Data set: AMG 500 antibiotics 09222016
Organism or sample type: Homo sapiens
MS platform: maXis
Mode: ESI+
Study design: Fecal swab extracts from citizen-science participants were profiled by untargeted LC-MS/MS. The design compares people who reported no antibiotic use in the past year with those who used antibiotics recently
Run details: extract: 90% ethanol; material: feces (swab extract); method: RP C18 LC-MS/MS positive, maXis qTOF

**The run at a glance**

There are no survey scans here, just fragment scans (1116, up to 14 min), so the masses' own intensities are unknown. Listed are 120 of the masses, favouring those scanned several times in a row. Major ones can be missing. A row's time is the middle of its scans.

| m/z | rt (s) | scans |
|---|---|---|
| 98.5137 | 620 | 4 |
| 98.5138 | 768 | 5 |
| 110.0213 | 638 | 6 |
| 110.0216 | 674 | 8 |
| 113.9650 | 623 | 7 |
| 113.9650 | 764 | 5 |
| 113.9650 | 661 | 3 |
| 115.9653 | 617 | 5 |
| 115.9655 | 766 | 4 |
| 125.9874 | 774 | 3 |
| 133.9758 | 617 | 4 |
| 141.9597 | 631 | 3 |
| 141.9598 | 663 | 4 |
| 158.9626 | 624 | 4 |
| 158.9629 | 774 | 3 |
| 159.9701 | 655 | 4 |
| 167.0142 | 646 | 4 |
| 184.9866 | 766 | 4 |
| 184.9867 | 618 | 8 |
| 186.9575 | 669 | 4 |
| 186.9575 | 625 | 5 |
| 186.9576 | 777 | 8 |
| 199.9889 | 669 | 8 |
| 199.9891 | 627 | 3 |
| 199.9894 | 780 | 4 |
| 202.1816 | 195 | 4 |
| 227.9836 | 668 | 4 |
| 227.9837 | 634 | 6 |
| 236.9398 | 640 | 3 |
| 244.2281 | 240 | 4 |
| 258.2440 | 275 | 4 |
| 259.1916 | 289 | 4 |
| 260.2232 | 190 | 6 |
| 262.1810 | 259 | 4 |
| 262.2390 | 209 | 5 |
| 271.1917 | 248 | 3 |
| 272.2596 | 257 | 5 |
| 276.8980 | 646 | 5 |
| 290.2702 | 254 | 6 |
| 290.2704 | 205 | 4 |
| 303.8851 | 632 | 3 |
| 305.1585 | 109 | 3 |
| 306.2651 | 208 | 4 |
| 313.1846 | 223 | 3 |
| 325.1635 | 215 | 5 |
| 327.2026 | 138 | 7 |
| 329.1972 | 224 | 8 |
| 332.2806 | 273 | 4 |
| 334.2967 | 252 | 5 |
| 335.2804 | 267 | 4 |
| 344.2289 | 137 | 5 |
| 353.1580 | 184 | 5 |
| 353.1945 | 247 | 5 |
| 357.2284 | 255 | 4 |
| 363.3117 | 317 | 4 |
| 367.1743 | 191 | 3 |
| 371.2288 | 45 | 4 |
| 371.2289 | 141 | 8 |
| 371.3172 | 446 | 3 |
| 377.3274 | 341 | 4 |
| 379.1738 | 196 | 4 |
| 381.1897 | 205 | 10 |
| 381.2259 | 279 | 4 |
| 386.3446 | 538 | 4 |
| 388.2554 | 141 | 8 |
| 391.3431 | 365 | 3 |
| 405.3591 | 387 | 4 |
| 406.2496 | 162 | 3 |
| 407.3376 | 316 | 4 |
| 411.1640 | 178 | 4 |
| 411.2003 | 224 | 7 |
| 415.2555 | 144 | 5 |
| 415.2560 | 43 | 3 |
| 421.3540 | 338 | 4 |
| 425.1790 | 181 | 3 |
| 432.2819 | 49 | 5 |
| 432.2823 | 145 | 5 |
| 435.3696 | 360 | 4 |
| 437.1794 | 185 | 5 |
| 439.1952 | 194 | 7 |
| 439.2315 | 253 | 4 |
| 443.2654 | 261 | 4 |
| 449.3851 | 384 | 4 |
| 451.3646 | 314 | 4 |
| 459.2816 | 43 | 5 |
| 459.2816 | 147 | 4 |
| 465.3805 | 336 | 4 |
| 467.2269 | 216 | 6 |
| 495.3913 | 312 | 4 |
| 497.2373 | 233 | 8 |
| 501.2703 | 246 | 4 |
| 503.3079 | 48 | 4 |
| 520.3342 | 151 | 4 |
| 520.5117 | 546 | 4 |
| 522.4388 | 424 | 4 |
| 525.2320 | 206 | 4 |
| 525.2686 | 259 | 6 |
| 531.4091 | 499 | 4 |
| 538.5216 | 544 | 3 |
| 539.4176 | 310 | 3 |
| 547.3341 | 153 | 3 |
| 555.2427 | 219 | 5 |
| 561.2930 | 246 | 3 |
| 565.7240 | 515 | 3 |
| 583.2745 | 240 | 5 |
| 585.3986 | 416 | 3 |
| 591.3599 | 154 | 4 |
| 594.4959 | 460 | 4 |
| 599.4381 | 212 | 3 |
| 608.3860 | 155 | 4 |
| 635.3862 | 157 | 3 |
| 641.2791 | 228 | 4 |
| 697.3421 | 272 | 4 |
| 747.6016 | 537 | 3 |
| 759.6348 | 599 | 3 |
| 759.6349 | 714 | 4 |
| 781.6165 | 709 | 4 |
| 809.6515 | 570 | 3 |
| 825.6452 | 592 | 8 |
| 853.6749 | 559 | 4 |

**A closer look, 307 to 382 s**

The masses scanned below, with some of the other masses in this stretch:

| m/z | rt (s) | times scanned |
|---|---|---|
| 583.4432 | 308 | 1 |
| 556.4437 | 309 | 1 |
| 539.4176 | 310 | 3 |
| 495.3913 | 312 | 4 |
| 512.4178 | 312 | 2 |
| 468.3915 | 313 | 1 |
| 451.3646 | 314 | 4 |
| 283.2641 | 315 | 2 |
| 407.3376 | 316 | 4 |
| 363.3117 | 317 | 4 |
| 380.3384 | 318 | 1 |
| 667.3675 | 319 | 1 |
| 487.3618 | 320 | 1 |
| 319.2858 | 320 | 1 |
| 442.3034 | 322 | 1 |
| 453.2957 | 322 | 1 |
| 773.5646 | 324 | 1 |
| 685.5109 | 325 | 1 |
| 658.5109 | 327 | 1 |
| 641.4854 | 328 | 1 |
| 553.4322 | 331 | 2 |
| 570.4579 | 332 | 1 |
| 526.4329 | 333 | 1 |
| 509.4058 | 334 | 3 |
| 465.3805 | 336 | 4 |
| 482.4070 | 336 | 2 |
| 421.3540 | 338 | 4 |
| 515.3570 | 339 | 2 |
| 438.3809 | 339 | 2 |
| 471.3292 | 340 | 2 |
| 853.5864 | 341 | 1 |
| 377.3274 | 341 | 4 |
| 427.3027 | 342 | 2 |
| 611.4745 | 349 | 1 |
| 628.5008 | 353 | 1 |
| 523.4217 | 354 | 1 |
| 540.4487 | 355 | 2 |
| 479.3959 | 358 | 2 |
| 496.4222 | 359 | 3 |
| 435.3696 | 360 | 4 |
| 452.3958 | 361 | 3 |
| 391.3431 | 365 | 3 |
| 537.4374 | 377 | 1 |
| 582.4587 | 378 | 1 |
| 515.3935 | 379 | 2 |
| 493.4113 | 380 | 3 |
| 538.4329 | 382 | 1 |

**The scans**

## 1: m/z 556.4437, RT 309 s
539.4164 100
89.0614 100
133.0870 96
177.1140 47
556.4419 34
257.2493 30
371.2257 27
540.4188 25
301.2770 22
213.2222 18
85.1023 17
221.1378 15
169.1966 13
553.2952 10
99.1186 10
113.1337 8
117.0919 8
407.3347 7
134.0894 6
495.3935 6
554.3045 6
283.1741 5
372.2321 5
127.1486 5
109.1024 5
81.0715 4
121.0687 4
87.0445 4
[M+NH4]+ of C28H58O9; a weak lead is Octaethylene glycol monododecyl ether, CCCCCCCCCCCCOCCOCCOCCOCCOCCOCCOCCOCCO or something close to it.
Assigned peaks:
m/z 81.0715 C6H9+
m/z 85.1023 C6H13+
m/z 87.0445 C4H7O2+
m/z 89.0614 C4H9O2+
m/z 99.1186 C7H15+
m/z 109.1024 C8H13+
m/z 113.1337 C8H17+
m/z 117.0919 C6H13O2+
m/z 127.1486 C9H19+
m/z 133.0870 C6H13O3+
m/z 169.1966 C12H25+
m/z 177.1140 C8H17O4+
m/z 213.2222 C14H29O+
m/z 257.2493 C16H33O2+
m/z 301.2770 C18H37O3+
m/z 495.3935 C26H55O8+ loss of C2H7NO
m/z 539.4164 C28H59O9+ loss of NH3
m/z 556.4419 C28H62NO9+ precursor

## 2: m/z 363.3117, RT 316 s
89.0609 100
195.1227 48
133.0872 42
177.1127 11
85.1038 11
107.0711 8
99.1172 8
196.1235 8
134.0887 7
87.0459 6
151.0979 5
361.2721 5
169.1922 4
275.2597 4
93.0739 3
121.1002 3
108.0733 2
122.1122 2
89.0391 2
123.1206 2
[M+H]+ of C20H42O5; a weak lead is 3,6,9,12-Tetraoxatetracosan-1-ol, CCCCCCCCCCCCOCCOCCOCCOCCO or something close to it. Class: Organooxygen compounds.
Possible structures for C20H42O5 [M+H]+ (probability):
3,6,9,12-Tetraoxatetracosan-1-ol, CCCCCCCCCCCCOCCOCCOCCOCCO 0.40
other 0.60
Assigned peaks:
m/z 99.1172 C7H15+
m/z 107.0711 C4H11O3+
m/z 151.0979 C6H15O4+

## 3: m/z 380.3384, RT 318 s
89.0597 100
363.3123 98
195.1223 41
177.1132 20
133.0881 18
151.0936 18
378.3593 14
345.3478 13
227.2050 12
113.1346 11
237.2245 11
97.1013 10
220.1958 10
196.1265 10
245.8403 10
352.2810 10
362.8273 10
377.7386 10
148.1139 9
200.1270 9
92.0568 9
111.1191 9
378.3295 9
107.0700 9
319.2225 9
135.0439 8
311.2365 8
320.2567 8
Elutes with scan 2, and together they fit one molecule, C20H42O5, as [M+H]+ there and [M+NH4]+ here. [M+NH4]+ of C20H42O5; a weak lead is 3,6,9,12-Tetraoxatetracosan-1-ol, CCCCCCCCCCCCOCCOCCOCCOCCO or something close to it.
Assigned peaks:
m/z 97.1013 C7H13+
m/z 363.3123 C20H43O5+ loss of NH3

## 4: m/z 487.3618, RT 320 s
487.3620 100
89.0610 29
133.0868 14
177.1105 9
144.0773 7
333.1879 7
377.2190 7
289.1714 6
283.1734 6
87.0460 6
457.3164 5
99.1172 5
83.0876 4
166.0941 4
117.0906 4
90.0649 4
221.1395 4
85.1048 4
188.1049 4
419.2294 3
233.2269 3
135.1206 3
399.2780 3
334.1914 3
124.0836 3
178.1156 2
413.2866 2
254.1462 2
Tentative composition C25H52NaO7+. This ion alone may not settle the call.

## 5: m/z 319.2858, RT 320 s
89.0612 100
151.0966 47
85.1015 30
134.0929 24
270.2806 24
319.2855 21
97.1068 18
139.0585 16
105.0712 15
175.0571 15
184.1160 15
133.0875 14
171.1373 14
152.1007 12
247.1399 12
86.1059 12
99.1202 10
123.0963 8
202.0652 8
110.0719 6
C18H39O4+; most likely C18H38O4 as [M+H]+. No structure assigned.
Possible structures for C18H38O4 [M+H]+ (probability):
Triethylene Glycol Monododecyl Ether, CCCCCCCCCCCCOCCOCCOCCO 0.27
other 0.73
Assigned peaks:
m/z 85.1015 C6H13+
m/z 105.0712 C8H9+
m/z 151.0966 C6H15O4+
m/z 319.2855 C18H39O4+ precursor

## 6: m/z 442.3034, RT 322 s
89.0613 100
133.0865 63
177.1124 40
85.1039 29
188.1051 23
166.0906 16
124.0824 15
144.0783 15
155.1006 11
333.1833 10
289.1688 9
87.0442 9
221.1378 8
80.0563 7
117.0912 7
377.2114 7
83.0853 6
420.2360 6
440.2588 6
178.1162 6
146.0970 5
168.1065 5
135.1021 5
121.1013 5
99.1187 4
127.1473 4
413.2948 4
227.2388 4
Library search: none. Formula: undetermined. Small ions: 146.0970 C10H12N+, 89.0613 C4H9O2+, 87.0442 C4H7O2+, 83.0853 C6H11+.

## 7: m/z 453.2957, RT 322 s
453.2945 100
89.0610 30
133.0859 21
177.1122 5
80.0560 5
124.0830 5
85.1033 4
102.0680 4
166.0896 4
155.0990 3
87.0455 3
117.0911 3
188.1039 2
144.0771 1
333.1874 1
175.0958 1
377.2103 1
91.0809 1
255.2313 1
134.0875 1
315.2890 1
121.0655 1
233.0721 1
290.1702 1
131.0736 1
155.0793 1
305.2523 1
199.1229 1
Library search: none. Formula: undetermined. Small ions: 89.0610 C4H9O2+, 87.0455 C4H7O2+.

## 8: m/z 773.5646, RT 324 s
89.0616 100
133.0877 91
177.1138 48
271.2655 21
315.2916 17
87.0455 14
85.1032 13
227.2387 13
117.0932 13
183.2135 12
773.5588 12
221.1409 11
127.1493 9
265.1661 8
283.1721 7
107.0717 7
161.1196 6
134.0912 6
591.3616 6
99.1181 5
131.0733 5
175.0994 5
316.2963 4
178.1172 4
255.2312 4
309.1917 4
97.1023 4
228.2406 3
Tentative composition C39H81O14+. A better scan would help confirm this.
Possible structures for C39H80O14 [M+H]+ (probability):
CCCCCCCCCCCCCOCCOCCOCCOCCOCCOCCOCCOCCOCCOCCOCCOCCOCCO 0.24
other 0.76
Assigned peaks:
m/z 87.0455 C4H7O2+
m/z 99.1181 C7H15+
m/z 107.0717 C4H11O3+
m/z 127.1493 C9H19+
m/z 133.0877 C6H13O3+
m/z 177.1138 C8H17O4+
m/z 221.1409 C10H21O5+
m/z 227.2387 C15H31O+
m/z 265.1661 C12H25O6+
m/z 271.2655 C17H35O2+
m/z 283.1721 C19H23O2+
m/z 315.2916 C19H39O3+
m/z 591.3616 C26H55O14+

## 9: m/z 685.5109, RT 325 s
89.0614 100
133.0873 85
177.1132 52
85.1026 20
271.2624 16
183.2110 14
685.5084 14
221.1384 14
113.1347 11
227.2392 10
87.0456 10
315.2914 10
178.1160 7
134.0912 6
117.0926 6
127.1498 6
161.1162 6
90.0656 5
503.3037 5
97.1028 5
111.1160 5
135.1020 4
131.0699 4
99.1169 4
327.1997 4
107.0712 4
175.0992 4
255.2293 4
[M+H]+ of C35H72O12; a weak lead is CCCCCCCCCCCCCOCCOCCOCCOCCOCCOCCOCCOCCOCCOCCOCCO or something close to it.
Possible structures for C35H72O12 [M+H]+ (probability):
CCCCCCCCCCCCCOCCOCCOCCOCCOCCOCCOCCOCCOCCOCCOCCO 0.37
CC(C)CCCCCCCCCCOCCOCCOCCOCCOCCOCCOCCOCCOCCOCCOCCO 0.04
other 0.59
Assigned peaks:
m/z 85.1026 C6H13+
m/z 87.0456 C4H7O2+
m/z 89.0614 C4H9O2+
m/z 97.1028 C7H13+
m/z 117.0926 C6H13O2+
m/z 127.1498 C9H19+
m/z 133.0873 C6H13O3+
m/z 135.1020 C6H15O3+
m/z 177.1132 C8H17O4+
m/z 183.2110 C13H27+
m/z 227.2392 C15H31O+
m/z 315.2914 C19H39O3+
m/z 685.5084 C35H73O12+ precursor

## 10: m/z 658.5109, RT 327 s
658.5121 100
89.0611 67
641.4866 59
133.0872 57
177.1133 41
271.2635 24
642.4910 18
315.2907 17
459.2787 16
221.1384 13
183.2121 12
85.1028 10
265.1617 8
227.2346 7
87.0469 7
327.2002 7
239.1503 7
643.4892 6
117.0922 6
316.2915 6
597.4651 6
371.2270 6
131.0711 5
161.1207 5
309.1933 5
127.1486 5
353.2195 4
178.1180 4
[M+NH4]+ of C33H68O11; a weak lead is C13-Alcohol-10-ethoxylate, CCCCCCCCCCCCCOCCOCCOCCOCCOCCOCCOCCOCCOCCOCCO or something close to it. Class: Organooxygen compounds.
Possible structures for C33H68O11 [M+NH4]+ (probability):
C13-Alcohol-10-ethoxylate, CCCCCCCCCCCCCOCCOCCOCCOCCOCCOCCOCCOCCOCCOCCO 0.40
CC(C)CCCCCCCCCCOCCOCCOCCOCCOCCOCCOCCOCCOCCOCCO 0.07
other 0.53
Assigned peaks:
m/z 85.1028 C6H13+
m/z 89.0611 C4H9O2+
m/z 117.0922 C6H13O2+
m/z 127.1486 C9H19+
m/z 131.0711 C6H11O3+
m/z 133.0872 C6H13O3+
m/z 177.1133 C8H17O4+
m/z 183.2121 C13H27+
m/z 239.1503 C10H23O6+
m/z 265.1617 C19H21O+
m/z 309.1933 C14H29O7+
m/z 315.2907 C19H39O3+
m/z 353.2195 C16H33O8+
m/z 597.4651 C31H65O10+ loss of C2H7NO
m/z 641.4866 C33H69O11+ loss of NH3
m/z 658.5121 C33H72NO11+ precursor

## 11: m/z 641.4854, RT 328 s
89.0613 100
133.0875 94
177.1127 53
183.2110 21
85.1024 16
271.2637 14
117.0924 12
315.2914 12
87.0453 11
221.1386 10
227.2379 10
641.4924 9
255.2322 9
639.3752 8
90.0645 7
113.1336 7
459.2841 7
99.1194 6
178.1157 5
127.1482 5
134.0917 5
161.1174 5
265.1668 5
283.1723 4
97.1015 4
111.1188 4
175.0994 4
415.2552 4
Appears at about the same time as scan 10, and the two masses fit one molecule, C33H68O11, as [M+NH4]+ there and [M+H]+ here. [M+H]+ of C33H68O11; a weak lead is C13-Alcohol-10-ethoxylate, CCCCCCCCCCCCCOCCOCCOCCOCCOCCOCCOCCOCCOCCOCCO or something close to it.
Possible structures for C33H68O11 [M+H]+ (probability):
C13-Alcohol-10-ethoxylate, CCCCCCCCCCCCCOCCOCCOCCOCCOCCOCCOCCOCCOCCOCCO 0.34
CC(C)CCCCCCCCCCOCCOCCOCCOCCOCCOCCOCCOCCOCCOCCO 0.03
other 0.63
Assigned peaks:
m/z 85.1024 C6H13+
m/z 87.0453 C4H7O2+
m/z 89.0613 C4H9O2+
m/z 97.1015 C7H13+
m/z 113.1336 C8H17+
m/z 117.0924 C6H13O2+
m/z 127.1482 C9H19+
m/z 133.0875 C6H13O3+
m/z 177.1127 C8H17O4+
m/z 183.2110 C13H27+
m/z 227.2379 C15H31O+
m/z 255.2322 C16H31O2+
m/z 265.1668 C12H25O6+
m/z 271.2637 C17H35O2+
m/z 283.1723 C19H23O2+
m/z 315.2914 C19H39O3+
m/z 415.2552 C18H39O10+
m/z 459.2841 C20H43O11+
m/z 641.4924 C33H69O11+ precursor

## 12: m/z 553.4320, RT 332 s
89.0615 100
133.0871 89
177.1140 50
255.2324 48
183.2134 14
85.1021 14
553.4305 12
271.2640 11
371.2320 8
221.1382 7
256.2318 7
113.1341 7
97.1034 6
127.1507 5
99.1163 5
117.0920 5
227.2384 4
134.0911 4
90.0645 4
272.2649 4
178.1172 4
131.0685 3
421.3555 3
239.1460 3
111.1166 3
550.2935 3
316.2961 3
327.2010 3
C29H61O9+; most likely C29H60O9 as [M+H]+. No structure assigned.
Possible structures for C29H60O9 [M+H]+ (probability):
CCCCCCCCCCCCCOCCOCCOCCOCCOCCOCCOCCOCCO 0.28
other 0.72
Assigned peaks:
m/z 85.1021 C6H13+
m/z 89.0615 C4H9O2+
m/z 113.1341 C8H17+
m/z 117.0920 C6H13O2+
m/z 133.0871 C6H13O3+
m/z 177.1140 C8H17O4+
m/z 183.2134 C13H27+
m/z 227.2384 C15H31O+
m/z 255.2324 C16H31O2+
m/z 271.2640 C17H35O2+
m/z 371.2320 C16H35O9+
m/z 553.4305 C29H61O9+ precursor

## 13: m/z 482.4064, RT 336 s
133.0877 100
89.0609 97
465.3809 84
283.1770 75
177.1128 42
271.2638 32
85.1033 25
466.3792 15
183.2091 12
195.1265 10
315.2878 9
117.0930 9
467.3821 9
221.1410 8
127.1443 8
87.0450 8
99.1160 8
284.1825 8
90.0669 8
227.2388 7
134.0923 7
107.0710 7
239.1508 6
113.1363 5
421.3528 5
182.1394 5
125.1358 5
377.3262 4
C25H56NO7+; most likely C25H52O7 as [M+NH4]+. No structure assigned.
Possible structures for C25H52O7 [M+NH4]+ (probability):
CCCCCCCCCCCCCOCCOCCOCCOCCOCCOCCO 0.33
CC(C)CCCCCCCCCCOCCOCCOCCOCCOCCOCCO 0.15
other 0.52
Assigned peaks:
m/z 87.0450 C4H7O2+
m/z 107.0710 C4H11O3+
m/z 117.0930 C6H13O2+
m/z 227.2388 C15H31O+
m/z 239.1508 C10H23O6+
m/z 283.1770 C12H27O7+
m/z 465.3809 C25H53O7+ loss of NH3
m/z 466.3792 C24H52NO7+ loss of CH4

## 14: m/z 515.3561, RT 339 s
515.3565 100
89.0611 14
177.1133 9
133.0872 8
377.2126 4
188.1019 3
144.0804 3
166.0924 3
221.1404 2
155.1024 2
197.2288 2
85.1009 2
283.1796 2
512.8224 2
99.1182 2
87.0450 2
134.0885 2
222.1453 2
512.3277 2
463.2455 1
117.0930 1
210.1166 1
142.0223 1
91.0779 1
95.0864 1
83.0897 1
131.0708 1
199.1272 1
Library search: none. Formula: undetermined. Small ions: 99.1182 C7H15+, 95.0864 C7H11+, 89.0611 C4H9O2+, 87.0450 C4H7O2+, 85.1009 C6H13+.

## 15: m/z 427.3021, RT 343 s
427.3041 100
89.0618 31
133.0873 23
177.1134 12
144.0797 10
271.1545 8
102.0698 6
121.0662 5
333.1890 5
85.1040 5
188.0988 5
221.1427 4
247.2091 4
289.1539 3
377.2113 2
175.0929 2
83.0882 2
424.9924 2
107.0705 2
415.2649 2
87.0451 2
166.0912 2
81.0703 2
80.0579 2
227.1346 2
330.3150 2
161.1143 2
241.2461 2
Tentative composition C22H44NaO6+. A better scan would help confirm this.
Possible structures for C22H44O6 [M+Na]+ (probability):
2-hexadecoxy-6-(hydroxymethyl)oxane-3,4,5-triol, CCCCCCCCCCCCCCCCOC1OC(CO)C(O)C(O)C1O 0.30
2-[2-[2-(2-hydroxyethoxy)ethoxy]ethoxy]ethyl tetradecanoate, CCCCCCCCCCCCCC(=O)OCCOCCOCCOCCO 0.04
other 0.66
Assigned peaks:
m/z 81.0703 C6H9+
m/z 87.0451 C4H7O2+
m/z 107.0705 C4H11O3+
m/z 121.0662 C8H9O+
m/z 271.1545 C12H24NaO5+
m/z 427.3041 C22H44NaO6+ precursor

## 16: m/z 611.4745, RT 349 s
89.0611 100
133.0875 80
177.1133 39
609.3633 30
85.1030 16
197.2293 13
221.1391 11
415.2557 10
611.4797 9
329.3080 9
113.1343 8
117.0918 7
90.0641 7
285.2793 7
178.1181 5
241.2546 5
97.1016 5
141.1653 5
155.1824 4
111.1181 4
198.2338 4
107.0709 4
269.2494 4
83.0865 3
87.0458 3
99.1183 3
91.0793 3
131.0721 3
[M+H]+ of C32H66O10; a weak lead is CCCCCCCCCCCCCCOCCOCCOCCOCCOCCOCCOCCOCCOCCO or something close to it.
Possible structures for C32H66O10 [M+H]+ (probability):
CCCCCCCCCCCCCCOCCOCCOCCOCCOCCOCCOCCOCCOCCO 0.40
other 0.60
Assigned peaks:
m/z 89.0611 C4H9O2+
m/z 97.1016 C7H13+
m/z 111.1181 C8H15+
m/z 113.1343 C8H17+
m/z 117.0918 C6H13O2+
m/z 133.0875 C6H13O3+
m/z 141.1653 C10H21+
m/z 177.1133 C8H17O4+
m/z 221.1391 C10H21O5+
m/z 241.2546 C16H33O+
m/z 285.2793 C18H37O2+
m/z 329.3080 C20H41O3+
m/z 415.2557 C18H39O10+
m/z 611.4797 C32H67O10+ precursor

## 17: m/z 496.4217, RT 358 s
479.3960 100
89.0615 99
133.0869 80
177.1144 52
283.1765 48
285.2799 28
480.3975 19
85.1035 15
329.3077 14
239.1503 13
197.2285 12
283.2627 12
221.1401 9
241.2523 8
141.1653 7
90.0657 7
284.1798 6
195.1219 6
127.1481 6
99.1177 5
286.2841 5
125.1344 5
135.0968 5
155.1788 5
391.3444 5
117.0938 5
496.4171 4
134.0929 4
[M+NH4]+ of C26H54O7; a weak lead is 3,6,9,12,15,18-Hexaoxadotriacontan-1-ol, CCCCCCCCCCCCCCOCCOCCOCCOCCOCCOCCO or something close to it.
Assigned peaks:
m/z 99.1177 C7H15+
m/z 125.1344 C9H17+
m/z 141.1653 C10H21+
m/z 197.2285 C14H29+
m/z 239.1503 C10H23O6+
m/z 283.1765 C12H27O7+
m/z 391.3444 C22H47O5+
m/z 479.3960 C26H55O7+ loss of NH3

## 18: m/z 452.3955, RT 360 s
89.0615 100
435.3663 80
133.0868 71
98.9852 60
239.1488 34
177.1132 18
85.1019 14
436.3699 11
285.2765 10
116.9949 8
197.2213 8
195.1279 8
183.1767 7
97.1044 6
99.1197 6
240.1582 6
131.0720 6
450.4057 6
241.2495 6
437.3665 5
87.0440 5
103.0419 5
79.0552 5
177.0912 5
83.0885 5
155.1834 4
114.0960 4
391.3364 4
C24H54NO6+; most likely C24H50O6 as [M+NH4]+. No structure assigned. A better scan would help confirm this.
Possible structures for C24H50O6 [M+NH4]+ (probability):
CCCCCCCCCCCCCCOCCOCCOCCOCCOCCO 0.27
other 0.73
Assigned peaks:
m/z 79.0552 C6H7+
m/z 85.1019 C6H13+
m/z 87.0440 C4H7O2+
m/z 131.0720 C6H11O3+
m/z 183.1767 C12H23O+

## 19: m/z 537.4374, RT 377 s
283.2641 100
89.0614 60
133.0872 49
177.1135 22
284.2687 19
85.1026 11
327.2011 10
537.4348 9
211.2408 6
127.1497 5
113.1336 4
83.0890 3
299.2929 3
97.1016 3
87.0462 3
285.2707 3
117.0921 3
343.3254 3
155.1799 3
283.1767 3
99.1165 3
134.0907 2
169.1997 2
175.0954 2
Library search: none. Candidate ion formulas, none certain: C29H61O8+, score 0.53. Top candidate: [M+H]+ of C29H60O8. If C29H61O8+: assigned ions: 283.2641 C18H35O2+, 127.1497 C9H19+, 85.1026 C6H13+.

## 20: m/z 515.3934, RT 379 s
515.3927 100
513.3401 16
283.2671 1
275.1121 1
The ion is C27H56NaO7+. This ion alone may not settle the call.

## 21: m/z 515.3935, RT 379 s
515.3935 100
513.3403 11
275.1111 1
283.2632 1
The ion is C27H56NaO7+. This ion alone may not settle the call.

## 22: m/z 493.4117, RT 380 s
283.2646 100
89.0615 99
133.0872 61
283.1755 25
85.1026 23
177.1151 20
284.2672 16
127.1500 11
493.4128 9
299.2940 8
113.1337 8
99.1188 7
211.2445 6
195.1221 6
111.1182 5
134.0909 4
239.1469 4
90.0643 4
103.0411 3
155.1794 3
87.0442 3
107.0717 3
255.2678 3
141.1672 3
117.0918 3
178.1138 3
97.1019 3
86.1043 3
C27H57O7+; most likely C27H56O7 as [M+H]+. No structure assigned.
Possible structures for C27H56O7 [M+H]+ (probability):
CCCCCCCCCCCCCCCOCCOCCOCCOCCOCCOCCO 0.45
other 0.55
Assigned peaks:
m/z 85.1026 C6H13+
m/z 111.1182 C8H15+
m/z 113.1337 C8H17+
m/z 127.1500 C9H19+
m/z 211.2445 C15H31+
m/z 283.1755 C12H27O7+
m/z 493.4128 C27H57O7+ precursor

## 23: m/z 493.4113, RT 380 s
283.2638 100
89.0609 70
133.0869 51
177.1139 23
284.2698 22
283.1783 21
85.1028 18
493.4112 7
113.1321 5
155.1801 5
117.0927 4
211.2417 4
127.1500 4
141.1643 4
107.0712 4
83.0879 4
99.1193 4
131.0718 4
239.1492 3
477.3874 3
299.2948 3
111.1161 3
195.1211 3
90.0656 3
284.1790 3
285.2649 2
C27H57O7+; most likely C27H56O7 as [M+H]+. No structure assigned.
Possible structures for C27H56O7 [M+H]+ (probability):
CCCCCCCCCCCCCCCOCCOCCOCCOCCOCCOCCO 0.45
other 0.55
Assigned peaks:
m/z 85.1028 C6H13+
m/z 117.0927 C6H13O2+
m/z 127.1500 C9H19+
m/z 141.1643 C10H21+
m/z 155.1801 C11H23+
m/z 283.1783 C12H27O7+
m/z 493.4112 C27H57O7+ precursor

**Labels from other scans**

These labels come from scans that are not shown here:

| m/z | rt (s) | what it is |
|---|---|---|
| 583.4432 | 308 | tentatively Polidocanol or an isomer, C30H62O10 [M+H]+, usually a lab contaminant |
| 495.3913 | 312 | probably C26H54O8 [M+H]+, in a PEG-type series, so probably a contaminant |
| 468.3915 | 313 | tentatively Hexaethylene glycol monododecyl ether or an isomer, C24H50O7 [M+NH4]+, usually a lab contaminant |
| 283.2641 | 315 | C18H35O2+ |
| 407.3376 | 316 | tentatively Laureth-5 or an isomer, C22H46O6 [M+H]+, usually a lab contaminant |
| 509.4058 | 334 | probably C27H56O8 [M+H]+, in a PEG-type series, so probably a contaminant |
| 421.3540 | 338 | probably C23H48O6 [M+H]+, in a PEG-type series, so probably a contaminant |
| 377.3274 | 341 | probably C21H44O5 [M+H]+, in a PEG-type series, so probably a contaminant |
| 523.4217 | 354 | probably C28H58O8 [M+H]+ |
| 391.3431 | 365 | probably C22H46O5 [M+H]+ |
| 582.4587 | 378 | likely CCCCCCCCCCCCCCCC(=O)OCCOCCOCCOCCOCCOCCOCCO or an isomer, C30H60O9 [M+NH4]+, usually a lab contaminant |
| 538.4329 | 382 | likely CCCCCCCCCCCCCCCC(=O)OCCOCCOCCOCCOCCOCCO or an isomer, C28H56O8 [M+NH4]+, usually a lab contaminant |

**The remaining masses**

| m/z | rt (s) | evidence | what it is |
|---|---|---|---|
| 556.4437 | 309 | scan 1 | tentatively Octaethylene glycol monododecyl ether or an isomer, C28H58O9 [M+NH4]+, usually a lab contaminant |
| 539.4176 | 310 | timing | probably [M+H]+ of the molecule that gives 556.4437 (tentatively Octaethylene glycol monododecyl ether or an isomer), usually a lab contaminant |
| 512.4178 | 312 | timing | probably [M+NH4]+ of the molecule that gives 495.3913 (C26H54O8), in a PEG-type series, so probably a contaminant |
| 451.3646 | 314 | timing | probably [M+H]+ of the molecule that gives 468.3915 (tentatively Hexaethylene glycol monododecyl ether or an isomer), usually a lab contaminant |
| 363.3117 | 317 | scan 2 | tentatively 3,6,9,12-Tetraoxatetracosan-1-ol or an isomer, C20H42O5 [M+H]+, usually a lab contaminant |
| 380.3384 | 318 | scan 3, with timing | probably [M+NH4]+ of the molecule that gives 363.3117 (tentatively 3,6,9,12-Tetraoxatetracosan-1-ol or an isomer), usually a lab contaminant |
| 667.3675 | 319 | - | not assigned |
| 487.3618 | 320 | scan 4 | tentatively C25H52NaO7+ |
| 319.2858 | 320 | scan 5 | probably C18H38O4 [M+H]+, in a PEG-type series, so probably a contaminant |
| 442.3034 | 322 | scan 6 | not assigned |
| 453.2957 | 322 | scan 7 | not assigned |
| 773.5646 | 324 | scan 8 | tentatively C39H81O14+ |
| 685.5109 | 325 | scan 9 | tentatively CCCCCCCCCCCCCOCCOCCOCCOCCOCCOCCOCCOCCOCCOCCOCCO or an isomer, C35H72O12 [M+H]+, usually a lab contaminant |
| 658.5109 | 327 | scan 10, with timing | probably [M+NH4]+ of the molecule that gives 641.4854 (tentatively C13-Alcohol-10-ethoxylate or an isomer), usually a lab contaminant |
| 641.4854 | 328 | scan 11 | tentatively C13-Alcohol-10-ethoxylate or an isomer, C33H68O11 [M+H]+, usually a lab contaminant |
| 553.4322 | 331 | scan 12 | probably C29H60O9 [M+H]+, in a PEG-type series, so probably a contaminant |
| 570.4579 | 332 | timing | probably [M+NH4]+ of the molecule that gives 553.4322 (C29H60O9), in a PEG-type series, so probably a contaminant |
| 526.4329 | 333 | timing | probably [M+NH4]+ of the molecule that gives 509.4058 (C27H56O8), in a PEG-type series, so probably a contaminant |
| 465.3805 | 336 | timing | probably [M+H]+ of the molecule that gives 482.4070 (C25H52O7) |
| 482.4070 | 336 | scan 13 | probably C25H52O7 [M+NH4]+ |
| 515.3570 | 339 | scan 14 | not assigned |
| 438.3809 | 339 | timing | probably [M+NH4]+ of the molecule that gives 421.3540 (C23H48O6), in a PEG-type series, so probably a contaminant |
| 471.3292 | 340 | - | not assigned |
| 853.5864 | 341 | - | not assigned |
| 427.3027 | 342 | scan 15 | tentatively C22H44NaO6+ |
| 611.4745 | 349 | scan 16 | tentatively CCCCCCCCCCCCCCOCCOCCOCCOCCOCCOCCOCCOCCOCCO or an isomer, C32H66O10 [M+H]+, usually a lab contaminant |
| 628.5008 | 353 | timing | probably [M+NH4]+ of the molecule that gives 611.4745 (tentatively CCCCCCCCCCCCCCOCCOCCOCCOCCOCCOCCOCCOCCOCCO or an isomer), usually a lab contaminant |
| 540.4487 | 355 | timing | probably [M+NH4]+ of the molecule that gives 523.4217 (C28H58O8) |
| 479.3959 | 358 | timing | probably [M+H]+ of the molecule that gives 496.4222 (tentatively 3,6,9,12,15,18-Hexaoxadotriacontan-1-ol or an isomer), usually a lab contaminant |
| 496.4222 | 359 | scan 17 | tentatively 3,6,9,12,15,18-Hexaoxadotriacontan-1-ol or an isomer, C26H54O7 [M+NH4]+, usually a lab contaminant |
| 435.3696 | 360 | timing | probably [M+H]+ of the molecule that gives 452.3958 (C24H50O6) |
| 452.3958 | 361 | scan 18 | probably C24H50O6 [M+NH4]+ |
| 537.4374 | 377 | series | likely an ethoxylated polymer, one of a series with steps of C2H4O |
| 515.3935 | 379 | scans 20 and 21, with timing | probably [M+Na]+ of the molecule that gives 493.4113 (C27H56O7), in a PEG-type series, so probably a contaminant |
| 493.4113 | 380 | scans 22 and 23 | probably C27H56O7 [M+H]+, in a PEG-type series, so probably a contaminant |

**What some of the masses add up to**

- At 309 s, 2 masses probably come from one molecule, tentatively Octaethylene glycol monododecyl ether or an isomer (C28H58O9), usually a lab contaminant: 556.4437 [M+NH4]+ and 539.4176 [M+H]+.
- At 312 s, 2 masses probably come from one molecule, C26H54O8, in a PEG-type series, so probably a contaminant: 495.3913 [M+H]+ and 512.4178 [M+NH4]+.
- At 313 s, 2 masses probably come from one molecule, tentatively Hexaethylene glycol monododecyl ether or an isomer (C24H50O7), usually a lab contaminant: 468.3915 [M+NH4]+ and 451.3646 [M+H]+.
- At 317 s, 2 masses probably come from one molecule, tentatively 3,6,9,12-Tetraoxatetracosan-1-ol or an isomer (C20H42O5), usually a lab contaminant: 363.3117 [M+H]+ and 380.3384 [M+NH4]+.
- At 328 s, 2 masses probably come from one molecule, tentatively C13-Alcohol-10-ethoxylate or an isomer (C33H68O11), usually a lab contaminant: 641.4854 [M+H]+ and 658.5109 [M+NH4]+.
- At 331 s, 2 masses probably come from one molecule, C29H60O9, in a PEG-type series, so probably a contaminant: 553.4322 [M+H]+ and 570.4579 [M+NH4]+.
- At 334 s, 2 masses probably come from one molecule, C27H56O8, in a PEG-type series, so probably a contaminant: 509.4058 [M+H]+ and 526.4329 [M+NH4]+.
- At 336 s, 2 masses probably come from one molecule, C25H52O7: 482.4070 [M+NH4]+ and 465.3805 [M+H]+.
- At 338 s, 2 masses probably come from one molecule, C23H48O6, in a PEG-type series, so probably a contaminant: 421.3540 [M+H]+ and 438.3809 [M+NH4]+.
- At 349 s, 2 masses probably come from one molecule, tentatively CCCCCCCCCCCCCCOCCOCCOCCOCCOCCOCCOCCOCCOCCO or an isomer (C32H66O10), usually a lab contaminant: 611.4745 [M+H]+ and 628.5008 [M+NH4]+.
- At 354 s, 2 masses probably come from one molecule, C28H58O8: 523.4217 [M+H]+ and 540.4487 [M+NH4]+.
- At 359 s, 2 masses probably come from one molecule, tentatively 3,6,9,12,15,18-Hexaoxadotriacontan-1-ol or an isomer (C26H54O7), usually a lab contaminant: 496.4222 [M+NH4]+ and 479.3959 [M+H]+.
- At 361 s, 2 masses probably come from one molecule, C24H50O6: 452.3958 [M+NH4]+ and 435.3696 [M+H]+.
- At 380 s, 2 masses probably come from one molecule, C27H56O7, in a PEG-type series, so probably a contaminant: 493.4113 [M+H]+ and 515.3935 [M+Na]+.